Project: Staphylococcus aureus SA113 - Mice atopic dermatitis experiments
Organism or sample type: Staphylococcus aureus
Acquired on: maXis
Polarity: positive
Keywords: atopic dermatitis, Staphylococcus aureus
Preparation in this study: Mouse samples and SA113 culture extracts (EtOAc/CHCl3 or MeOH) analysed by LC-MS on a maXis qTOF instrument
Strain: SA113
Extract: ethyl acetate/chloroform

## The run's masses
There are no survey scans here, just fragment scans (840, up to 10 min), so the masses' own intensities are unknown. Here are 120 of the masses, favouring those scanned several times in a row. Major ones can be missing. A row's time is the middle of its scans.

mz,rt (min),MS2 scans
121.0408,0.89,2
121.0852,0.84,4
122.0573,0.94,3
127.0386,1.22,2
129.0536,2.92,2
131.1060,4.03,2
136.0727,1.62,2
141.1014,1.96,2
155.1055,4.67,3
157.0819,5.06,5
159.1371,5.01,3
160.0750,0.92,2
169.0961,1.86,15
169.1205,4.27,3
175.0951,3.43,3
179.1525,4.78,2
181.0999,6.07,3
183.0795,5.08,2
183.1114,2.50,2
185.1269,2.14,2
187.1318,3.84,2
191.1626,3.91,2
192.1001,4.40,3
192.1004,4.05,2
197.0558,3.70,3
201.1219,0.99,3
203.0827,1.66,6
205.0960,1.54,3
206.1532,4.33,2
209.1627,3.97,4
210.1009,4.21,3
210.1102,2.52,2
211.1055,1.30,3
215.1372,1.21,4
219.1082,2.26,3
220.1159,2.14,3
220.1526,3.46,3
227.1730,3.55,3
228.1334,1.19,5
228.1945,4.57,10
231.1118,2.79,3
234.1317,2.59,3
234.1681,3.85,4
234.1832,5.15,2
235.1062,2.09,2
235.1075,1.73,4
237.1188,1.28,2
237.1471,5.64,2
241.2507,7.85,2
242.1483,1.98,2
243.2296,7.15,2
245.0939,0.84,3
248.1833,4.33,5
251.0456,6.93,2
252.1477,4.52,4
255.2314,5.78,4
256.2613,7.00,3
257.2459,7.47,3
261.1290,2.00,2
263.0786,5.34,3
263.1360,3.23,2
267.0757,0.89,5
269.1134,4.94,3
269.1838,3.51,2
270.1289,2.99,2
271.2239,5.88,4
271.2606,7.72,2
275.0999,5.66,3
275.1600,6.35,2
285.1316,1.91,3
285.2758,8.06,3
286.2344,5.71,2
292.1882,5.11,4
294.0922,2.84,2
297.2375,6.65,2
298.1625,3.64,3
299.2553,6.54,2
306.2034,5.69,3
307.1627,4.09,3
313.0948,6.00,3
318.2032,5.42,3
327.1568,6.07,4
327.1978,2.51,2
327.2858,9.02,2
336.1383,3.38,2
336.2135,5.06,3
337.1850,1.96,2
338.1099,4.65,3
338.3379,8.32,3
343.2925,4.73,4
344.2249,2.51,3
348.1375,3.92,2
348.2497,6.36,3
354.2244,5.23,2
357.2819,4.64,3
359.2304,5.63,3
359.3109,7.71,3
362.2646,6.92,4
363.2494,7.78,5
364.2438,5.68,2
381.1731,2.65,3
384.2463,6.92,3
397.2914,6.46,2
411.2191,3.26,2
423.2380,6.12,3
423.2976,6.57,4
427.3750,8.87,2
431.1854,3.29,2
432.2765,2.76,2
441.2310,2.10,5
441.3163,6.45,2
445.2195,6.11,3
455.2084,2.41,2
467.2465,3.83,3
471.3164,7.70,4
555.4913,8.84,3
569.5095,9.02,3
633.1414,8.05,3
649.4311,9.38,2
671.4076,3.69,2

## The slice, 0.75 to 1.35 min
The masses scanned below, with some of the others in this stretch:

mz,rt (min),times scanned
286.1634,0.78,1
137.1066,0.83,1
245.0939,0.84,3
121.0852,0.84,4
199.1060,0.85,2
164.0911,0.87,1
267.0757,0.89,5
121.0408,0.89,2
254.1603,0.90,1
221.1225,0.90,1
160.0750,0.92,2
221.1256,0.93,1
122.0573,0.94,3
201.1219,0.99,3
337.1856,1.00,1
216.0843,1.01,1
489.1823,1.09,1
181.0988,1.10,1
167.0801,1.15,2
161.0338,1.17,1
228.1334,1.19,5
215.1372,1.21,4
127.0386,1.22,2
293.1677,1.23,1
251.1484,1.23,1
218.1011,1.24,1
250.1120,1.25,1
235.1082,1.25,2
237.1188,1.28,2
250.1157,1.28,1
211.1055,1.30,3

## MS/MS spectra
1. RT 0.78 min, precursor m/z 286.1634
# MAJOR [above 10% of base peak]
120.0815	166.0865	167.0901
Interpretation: Ion formula probably C14H24NO5+.
Peaks:
  m/z 120.0815 C8H10N+
  m/z 166.0865 C9H12NO2+

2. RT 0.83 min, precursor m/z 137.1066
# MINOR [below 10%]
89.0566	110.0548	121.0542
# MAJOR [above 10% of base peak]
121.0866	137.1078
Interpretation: Ion formula probably C8H13N2+.

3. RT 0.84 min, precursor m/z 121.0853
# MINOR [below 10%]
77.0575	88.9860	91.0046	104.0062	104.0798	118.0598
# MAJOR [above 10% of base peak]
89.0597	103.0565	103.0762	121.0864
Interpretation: Ion formula probably C5H13O3+. The call may need more than this one scan.
Peaks:
  m/z 89.0597 C4H9O2+ (CH4O lost)
  m/z 103.0762 C5H11O2+ (H2O lost)
  m/z 121.0864 C5H13O3+ (precursor)
Chance of each structure for C5H12O3 [M+H]+:
  2-(2-Methoxyethoxy)ethanol, COCCOCCO: 48%
  none of these: 52%

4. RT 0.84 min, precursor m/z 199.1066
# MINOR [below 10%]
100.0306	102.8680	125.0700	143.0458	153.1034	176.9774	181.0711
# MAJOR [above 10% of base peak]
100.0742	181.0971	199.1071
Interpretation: The ion is C9H15N2O3+.
Peaks:
  m/z 125.0700 C6H9N2O+ (C3H6O2 lost)
  m/z 143.0458 C5H7N2O3+ (C4H8 lost)
  m/z 153.1034 C8H13N2O+ (CH2O2 lost)
  m/z 181.0971 C9H13N2O2+ (H2O lost)
  m/z 199.1071 C9H15N2O3+ (precursor)

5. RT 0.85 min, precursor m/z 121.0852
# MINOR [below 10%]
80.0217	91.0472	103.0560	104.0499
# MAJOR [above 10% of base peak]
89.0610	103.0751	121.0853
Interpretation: C5H13O3+; most likely C5H12O3 as [M+H]+. No structure assigned.
Peaks:
  m/z 89.0610 C4H9O2+ (CH4O lost)
  m/z 103.0751 C5H11O2+ (H2O lost)
  m/z 121.0853 C5H13O3+ (precursor)
Chance of each structure for C5H12O3 [M+H]+:
  2-(2-Methoxyethoxy)ethanol, COCCOCCO: 16%
  2-methoxybutane-1,3-diol, COC(CO)C(C)O: 5%
  1,3-dimethoxypropan-2-ol, COCC(O)COC: 4%
  1-methoxy-2-methylpropane-1,2-diol, COC(O)C(C)(C)O: 4%
  2,3-dimethoxypropan-1-ol, COCC(CO)OC: 3%
  none of these: 68%

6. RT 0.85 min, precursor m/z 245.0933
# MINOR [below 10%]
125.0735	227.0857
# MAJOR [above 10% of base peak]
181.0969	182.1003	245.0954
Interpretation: Tentatively Cyclo(L-Pro-OMet), C[S+]([O-])CCC1NC(=O)C2CCCN2C1=O or a related isomer (C10H16N2O3S, [M+H]+). Class: Carboxylic acids and derivatives.
Peaks:
  m/z 181.0969 C9H13N2O2+ (CH4OS lost)
  m/z 227.0857 C10H15N2O2S+ (H2O lost)
  m/z 245.0954 C10H17N2O3S+ (precursor)

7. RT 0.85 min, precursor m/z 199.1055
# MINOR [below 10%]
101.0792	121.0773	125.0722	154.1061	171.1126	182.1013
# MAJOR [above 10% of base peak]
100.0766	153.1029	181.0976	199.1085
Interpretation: The ion is C9H15N2O3+.
Peaks:
  m/z 100.0766 C5H10NO+ (C4H5NO2 lost)
  m/z 121.0773 C7H9N2+ (C2H6O3 lost)
  m/z 125.0722 C6H9N2O+ (C3H6O2 lost)
  m/z 153.1029 C8H13N2O+ (CH2O2 lost)
  m/z 171.1126 C8H15N2O2+ (CO lost)
  m/z 181.0976 C9H13N2O2+ (H2O lost)
  m/z 199.1085 C9H15N2O3+ (precursor)

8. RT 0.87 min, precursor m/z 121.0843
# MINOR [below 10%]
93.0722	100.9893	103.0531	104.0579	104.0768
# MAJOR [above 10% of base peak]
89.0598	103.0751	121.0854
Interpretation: C5H13O3+; most likely C5H12O3 as [M+H]+. No structure assigned.
Peaks:
  m/z 89.0598 C4H9O2+ (CH4O lost)
  m/z 103.0751 C5H11O2+ (H2O lost)
  m/z 121.0854 C5H13O3+ (precursor)
Chance of each structure for C5H12O3 [M+H]+:
  2-(2-Methoxyethoxy)ethanol, COCCOCCO: 15%
  2-methoxybutane-1,3-diol, COC(CO)C(C)O: 5%
  1,3-dimethoxypropan-2-ol, COCC(O)COC: 4%
  1-methoxy-2-methylpropane-1,2-diol, COC(O)C(C)(C)O: 4%
  2,3-dimethoxypropan-1-ol, COCC(CO)OC: 3%
  none of these: 69%

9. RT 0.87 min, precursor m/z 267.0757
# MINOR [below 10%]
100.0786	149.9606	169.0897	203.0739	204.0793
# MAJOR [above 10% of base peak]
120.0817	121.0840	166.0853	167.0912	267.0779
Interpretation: Comes out with scan 6, and together they fit one molecule, C10H16N2O3S, as [M+H]+ there and [M+Na]+ here. Tentatively Cyclo(L-Pro-OMet), C[S+]([O-])CCC1NC(=O)C2CCCN2C1=O or a related isomer (C10H16N2O3S, [M+Na]+). Class: Carboxylic acids and derivatives. This ion alone may not settle the call.
Peaks:
  m/z 120.0817 C8H10N+
  m/z 203.0739 C9H15O3S+ (CHN2Na lost)
  m/z 267.0779 C10H16N2NaO3S+ (precursor)

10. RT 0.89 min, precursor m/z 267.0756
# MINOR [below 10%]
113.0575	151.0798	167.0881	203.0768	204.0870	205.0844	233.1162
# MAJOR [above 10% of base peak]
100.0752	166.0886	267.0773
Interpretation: Comes out with scan 6, and together they fit one molecule, C10H16N2O3S, as [M+H]+ there and [M+Na]+ here. That would make the ion C10H16N2NaO3S+.

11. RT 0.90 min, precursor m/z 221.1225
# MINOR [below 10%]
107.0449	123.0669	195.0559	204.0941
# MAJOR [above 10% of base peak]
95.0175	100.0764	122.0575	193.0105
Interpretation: Ion formula probably C10H18N2NaO2+. A better scan would help confirm this.
Peaks:
  m/z 100.0764 C5H10NO+
  m/z 122.0575 C5H9NNaO+ (C5H9NO lost)

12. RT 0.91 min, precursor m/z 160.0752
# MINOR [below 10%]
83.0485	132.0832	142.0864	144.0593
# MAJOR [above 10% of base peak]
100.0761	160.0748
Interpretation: The ion is C10H10NO+.

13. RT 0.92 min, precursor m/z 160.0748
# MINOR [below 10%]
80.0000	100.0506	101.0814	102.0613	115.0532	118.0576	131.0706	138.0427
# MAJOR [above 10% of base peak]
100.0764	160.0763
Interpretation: The ion is C10H10NO+. A better scan would help confirm this.

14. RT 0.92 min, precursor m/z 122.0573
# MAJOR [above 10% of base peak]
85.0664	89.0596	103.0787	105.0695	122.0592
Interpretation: Ion formula probably C5H9NNaO+. May be an in-source fragment.

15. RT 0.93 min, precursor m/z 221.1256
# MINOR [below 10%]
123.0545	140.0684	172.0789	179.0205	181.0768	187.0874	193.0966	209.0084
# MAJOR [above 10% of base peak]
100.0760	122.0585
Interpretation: The ion is C10H18N2NaO2+. A better scan would help confirm this.
Peaks:
  m/z 100.0760 C5H10NO+
  m/z 122.0585 C5H9NNaO+ (C5H9NO lost)
  m/z 140.0684 C5H11NNaO2+ (C5H7N lost)
  m/z 193.0966 C8H14N2NaO2+ (C2H4 lost)

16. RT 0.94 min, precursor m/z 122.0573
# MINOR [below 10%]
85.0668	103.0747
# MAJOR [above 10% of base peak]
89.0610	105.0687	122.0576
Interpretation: Ion formula probably C5H9NNaO+. May be an in-source fragment.

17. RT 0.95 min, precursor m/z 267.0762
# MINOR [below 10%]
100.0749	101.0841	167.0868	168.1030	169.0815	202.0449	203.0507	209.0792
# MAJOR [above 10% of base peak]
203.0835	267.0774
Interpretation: Elutes with scan 6, and together they fit one molecule, C10H16N2O3S, as [M+H]+ there and [M+Na]+ here. The ion is then C10H16N2NaO3S+.

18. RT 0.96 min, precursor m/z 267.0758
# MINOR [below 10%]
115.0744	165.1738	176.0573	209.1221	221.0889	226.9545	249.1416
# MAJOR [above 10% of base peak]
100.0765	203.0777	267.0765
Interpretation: Elutes with scan 6, and together they fit one molecule, C10H16N2O3S, as [M+H]+ there and [M+Na]+ here. Tentatively Cyclo(L-Pro-OMet), C[S+]([O-])CCC1NC(=O)C2CCCN2C1=O or a related isomer (C10H16N2O3S, [M+Na]+). Class: Carboxylic acids and derivatives. This ion alone may not settle the call.
Peaks:
  m/z 100.0765 C5H10NO+
  m/z 115.0744 C6H11O2+
  m/z 203.0777 C9H12N2NaO2+ (CH4OS lost)
  m/z 221.0889 C9H14N2NaO3+ (CH2S lost)
  m/z 267.0765 C10H16N2NaO3S+ (precursor)

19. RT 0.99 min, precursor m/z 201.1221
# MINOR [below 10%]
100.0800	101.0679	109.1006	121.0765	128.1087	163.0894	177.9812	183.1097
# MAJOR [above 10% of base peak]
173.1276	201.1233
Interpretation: Neutral losses: CO to 173.1276.

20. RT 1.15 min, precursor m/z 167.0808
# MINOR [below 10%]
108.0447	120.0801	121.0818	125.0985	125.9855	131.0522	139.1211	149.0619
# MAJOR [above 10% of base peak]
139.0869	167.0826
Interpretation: The ion is C8H11N2O2+.
Peaks:
  m/z 108.0447 C6H6NO+ (C2H5NO lost)
  m/z 139.0869 C7H11N2O+ (CO lost)
  m/z 167.0826 C8H11N2O2+ (precursor)

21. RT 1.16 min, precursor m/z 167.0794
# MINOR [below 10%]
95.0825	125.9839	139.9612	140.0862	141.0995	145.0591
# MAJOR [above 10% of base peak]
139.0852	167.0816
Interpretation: The ion is C8H11N2O2+. A better scan would help confirm this.

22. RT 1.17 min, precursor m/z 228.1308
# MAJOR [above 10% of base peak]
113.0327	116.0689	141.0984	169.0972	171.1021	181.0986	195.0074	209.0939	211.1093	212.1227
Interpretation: C10H18N3O3+; most likely C10H17N3O3 as [M+H]+. No structure assigned. A better scan would help confirm this.
Peaks:
  m/z 169.0972 C8H13N2O2+ (C2H5NO lost)
  m/z 181.0986 C9H13N2O2+ (CH5NO lost)
  m/z 211.1093 C10H15N2O3+ (NH3 lost)
Chance of each structure for C10H17N3O3 [M+H]+:
  Cordycedipeptide A, CCC(C)C1NC(=O)C(CC(N)=O)NC1=O: 28%
  CC(C)CC1NC(=O)C(CC(N)=O)NC1=O: 10%
  none of these: 62%

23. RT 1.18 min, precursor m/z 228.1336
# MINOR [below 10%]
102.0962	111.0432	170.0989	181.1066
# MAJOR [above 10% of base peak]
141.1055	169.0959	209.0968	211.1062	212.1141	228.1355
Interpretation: C10H18N3O3+; most likely C10H17N3O3 as [M+H]+. No structure assigned. A better scan would help confirm this.
Peaks:
  m/z 169.0959 C8H13N2O2+ (C2H5NO lost)
  m/z 211.1062 C10H15N2O3+ (NH3 lost)
  m/z 228.1355 C10H18N3O3+ (precursor)
Chance of each structure for C10H17N3O3 [M+H]+:
  CC(C)CC1NC(=O)C(CC(N)=O)NC1=O: 10%
  Cordycedipeptide A, CCC(C)C1NC(=O)C(CC(N)=O)NC1=O: 7%
  none of these: 83%

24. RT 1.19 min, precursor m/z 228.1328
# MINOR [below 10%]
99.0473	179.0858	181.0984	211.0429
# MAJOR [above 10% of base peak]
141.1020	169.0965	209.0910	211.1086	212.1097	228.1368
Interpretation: C10H18N3O3+; most likely C10H17N3O3 as [M+H]+. No structure assigned. A better scan would help confirm this.
Peaks:
  m/z 141.1020 C7H13N2O+ (C3H5NO2 lost)
  m/z 169.0965 C8H13N2O2+ (C2H5NO lost)
  m/z 181.0984 C9H13N2O2+ (CH5NO lost)
  m/z 211.1086 C10H15N2O3+ (NH3 lost)
  m/z 228.1368 C10H18N3O3+ (precursor)
Chance of each structure for C10H17N3O3 [M+H]+:
  CC(C)CC1NC(=O)C(CC(N)=O)NC1=O: 10%
  Cordycedipeptide A, CCC(C)C1NC(=O)C(CC(N)=O)NC1=O: 7%
  none of these: 83%

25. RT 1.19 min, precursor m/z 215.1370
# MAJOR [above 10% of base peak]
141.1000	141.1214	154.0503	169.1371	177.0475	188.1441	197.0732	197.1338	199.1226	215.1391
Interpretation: The ion is C10H19N2O3+. A better scan would help confirm this. Much of the strong signal is not assigned to this ion.

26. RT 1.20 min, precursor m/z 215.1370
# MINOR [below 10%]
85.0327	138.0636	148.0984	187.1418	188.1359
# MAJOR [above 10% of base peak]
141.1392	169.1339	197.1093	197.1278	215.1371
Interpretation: C10H19N2O3+; most likely C10H18N2O3 as [M+H]+. No structure assigned.
Peaks:
  m/z 141.1392 C8H17N2+ (C2H2O3 lost)
  m/z 148.0984 C6H14NO3+ (C4H5N lost)
  m/z 169.1339 C9H17N2O+ (CH2O2 lost)
  m/z 197.1278 C10H17N2O2+ (H2O lost)
  m/z 215.1371 C10H19N2O3+ (precursor)

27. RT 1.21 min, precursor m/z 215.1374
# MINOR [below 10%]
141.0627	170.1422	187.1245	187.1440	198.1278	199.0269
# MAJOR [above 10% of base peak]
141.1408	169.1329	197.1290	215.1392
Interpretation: C10H19N2O3+; most likely C10H18N2O3 as [M+H]+. No structure assigned.
Peaks:
  m/z 169.1329 C9H17N2O+ (CH2O2 lost)
  m/z 187.1440 C9H19N2O2+ (CO lost)
  m/z 197.1290 C10H17N2O2+ (H2O lost)
  m/z 215.1392 C10H19N2O3+ (precursor)

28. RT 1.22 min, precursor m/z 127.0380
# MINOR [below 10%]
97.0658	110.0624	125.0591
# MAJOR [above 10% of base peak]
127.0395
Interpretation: Ion formula probably C6H7O3+.

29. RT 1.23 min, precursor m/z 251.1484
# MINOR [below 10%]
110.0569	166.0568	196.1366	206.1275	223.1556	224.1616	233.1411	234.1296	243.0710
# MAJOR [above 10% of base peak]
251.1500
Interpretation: Neutral losses: H2O to 233.1411, CO to 223.1556, CH3NO to 206.1275.

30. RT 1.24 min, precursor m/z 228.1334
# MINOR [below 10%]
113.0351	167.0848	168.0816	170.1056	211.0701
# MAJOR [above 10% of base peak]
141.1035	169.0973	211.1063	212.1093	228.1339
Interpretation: C10H18N3O3+; most likely C10H17N3O3 as [M+H]+. No structure assigned.
Peaks:
  m/z 113.0351 C4H5N2O2+
  m/z 141.1035 C7H13N2O+ (C3H5NO2 lost)
  m/z 169.0973 C8H13N2O2+ (C2H5NO lost)
  m/z 211.1063 C10H15N2O3+ (NH3 lost)
  m/z 228.1339 C10H18N3O3+ (precursor)
Chance of each structure for C10H17N3O3 [M+H]+:
  CC(C)CC1NC(=O)C(CC(N)=O)NC1=O: 11%
  Cordycedipeptide A, CCC(C)C1NC(=O)C(CC(N)=O)NC1=O: 8%
  none of these: 81%

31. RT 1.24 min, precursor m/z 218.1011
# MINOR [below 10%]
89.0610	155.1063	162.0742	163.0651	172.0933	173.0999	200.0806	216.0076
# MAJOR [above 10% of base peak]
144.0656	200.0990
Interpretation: C9H16NO5+; most likely C9H15NO5 as [M+H]+. No structure assigned.
Peaks:
  m/z 89.0610 C4H9O2+
  m/z 144.0656 C6H10NO3+ (C3H6O2 lost)

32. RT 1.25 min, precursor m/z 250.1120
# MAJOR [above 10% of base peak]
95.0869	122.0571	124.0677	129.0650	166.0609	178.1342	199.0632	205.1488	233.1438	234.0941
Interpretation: Ion formula probably C10H17N3NaO3+. This ion alone may not settle the call.

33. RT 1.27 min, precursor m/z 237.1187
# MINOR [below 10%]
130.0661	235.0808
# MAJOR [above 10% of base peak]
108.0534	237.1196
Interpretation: Appears at about the same time as scan 26, and the two masses fit one molecule, C10H18N2O3, as [M+H]+ there and [M+Na]+ here. So this ion is probably C10H18N2NaO3+.
Peaks:
  m/z 130.0661 C9H8N+
  m/z 237.1196 C10H18N2NaO3+ (precursor)

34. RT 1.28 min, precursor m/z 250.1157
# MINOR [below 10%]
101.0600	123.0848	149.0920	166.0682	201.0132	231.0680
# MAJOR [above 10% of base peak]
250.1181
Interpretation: The ion is C10H17N3NaO3+. This ion alone may not settle the call.

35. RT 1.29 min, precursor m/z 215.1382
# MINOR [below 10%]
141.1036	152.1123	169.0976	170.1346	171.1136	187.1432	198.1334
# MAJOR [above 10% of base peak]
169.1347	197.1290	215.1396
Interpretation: C10H19N2O3+; most likely C10H18N2O3 as [M+H]+. No structure assigned.
Peaks:
  m/z 141.1036 C7H13N2O+ (C3H6O2 lost)
  m/z 169.0976 C8H13N2O2+ (C2H6O lost)
  m/z 169.1347 C9H17N2O+ (CH2O2 lost)
  m/z 171.1136 C8H15N2O2+ (C2H4O lost)
  m/z 187.1432 C9H19N2O2+ (CO lost)
  m/z 197.1290 C10H17N2O2+ (H2O lost)
  m/z 215.1396 C10H19N2O3+ (precursor)
Chance of each structure for C10H18N2O3 [M+H]+:
  Dethiobiotin, CC1NC(=O)NC1CCCCCC(=O)O: 11%
  none of these: 89%

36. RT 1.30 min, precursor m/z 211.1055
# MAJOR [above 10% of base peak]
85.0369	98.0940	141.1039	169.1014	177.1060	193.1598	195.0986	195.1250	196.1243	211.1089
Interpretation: The ion is C10H15N2O3+. This ion alone may not settle the call.

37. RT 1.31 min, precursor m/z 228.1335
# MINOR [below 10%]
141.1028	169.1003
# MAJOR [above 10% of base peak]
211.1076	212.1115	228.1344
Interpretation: C10H18N3O3+; most likely C10H17N3O3 as [M+H]+. No structure assigned. Class: Carboxylic acids and derivatives.
Peaks:
  m/z 141.1028 C7H13N2O+ (C3H5NO2 lost)
  m/z 211.1076 C10H15N2O3+ (NH3 lost)
  m/z 228.1344 C10H18N3O3+ (precursor)
Chance of each structure for C10H17N3O3 [M+H]+:
  Cordycedipeptide A, CCC(C)C1NC(=O)C(CC(N)=O)NC1=O: 39%
  CC(C)CC1NC(=O)C(CC(N)=O)NC1=O: 20%
  none of these: 41%

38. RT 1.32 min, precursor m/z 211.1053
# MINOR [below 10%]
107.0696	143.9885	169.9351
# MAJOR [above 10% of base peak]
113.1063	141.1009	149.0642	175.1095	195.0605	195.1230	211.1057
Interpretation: By mass alone: 113.1063 C6H13N2+, 107.0696 C4H11O3+.

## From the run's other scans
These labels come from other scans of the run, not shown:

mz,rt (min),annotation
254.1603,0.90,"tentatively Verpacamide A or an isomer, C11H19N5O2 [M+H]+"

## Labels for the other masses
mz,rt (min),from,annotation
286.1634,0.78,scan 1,tentatively C14H24NO5+
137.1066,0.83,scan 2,tentatively C8H13N2+
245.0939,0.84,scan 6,"tentatively Cyclo(L-Pro-OMet) or an isomer, C10H16N2O3S [M+H]+"
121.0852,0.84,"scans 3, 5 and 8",probably C5H12O3 [M+H]+
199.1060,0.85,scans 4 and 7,C9H15N2O3+
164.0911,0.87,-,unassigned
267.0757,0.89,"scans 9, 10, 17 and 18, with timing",probably [M+Na]+ of the molecule that gives 245.0939 (tentatively Cyclo(L-Pro-OMet) or an isomer)
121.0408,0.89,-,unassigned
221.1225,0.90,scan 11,tentatively C10H18N2NaO2+
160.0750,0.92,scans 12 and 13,probably C10H10NO+
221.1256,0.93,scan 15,probably C10H18N2NaO2+
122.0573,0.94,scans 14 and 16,tentatively C5H9NNaO+
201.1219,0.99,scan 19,unassigned
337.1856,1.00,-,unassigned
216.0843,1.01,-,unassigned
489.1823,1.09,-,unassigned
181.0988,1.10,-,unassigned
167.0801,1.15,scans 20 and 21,C8H11N2O2+
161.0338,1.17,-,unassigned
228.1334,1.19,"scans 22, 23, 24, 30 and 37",probably C10H17N3O3 [M+H]+
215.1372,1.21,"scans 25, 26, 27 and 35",probably C10H18N2O3 [M+H]+
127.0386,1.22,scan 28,tentatively C6H7O3+
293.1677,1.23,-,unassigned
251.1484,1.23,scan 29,unassigned
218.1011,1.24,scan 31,probably C9H15NO5 [M+H]+
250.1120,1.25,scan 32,tentatively C10H17N3NaO3+
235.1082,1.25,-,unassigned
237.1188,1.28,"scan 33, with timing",probably [M+Na]+ of the molecule that gives 215.1372 (C10H18N2O3)
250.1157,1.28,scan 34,probably C10H17N3NaO3+
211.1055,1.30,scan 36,probably C10H15N2O3+

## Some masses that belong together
- At 0.84 min, 2 masses probably come from one molecule, tentatively Cyclo(L-Pro-OMet) or an isomer (C10H16N2O3S): 245.0939 [M+H]+ and 267.0757 [M+Na]+.
- At 1.21 min, 2 masses probably come from one molecule, C10H18N2O3: 215.1372 [M+H]+ and 237.1188 [M+Na]+.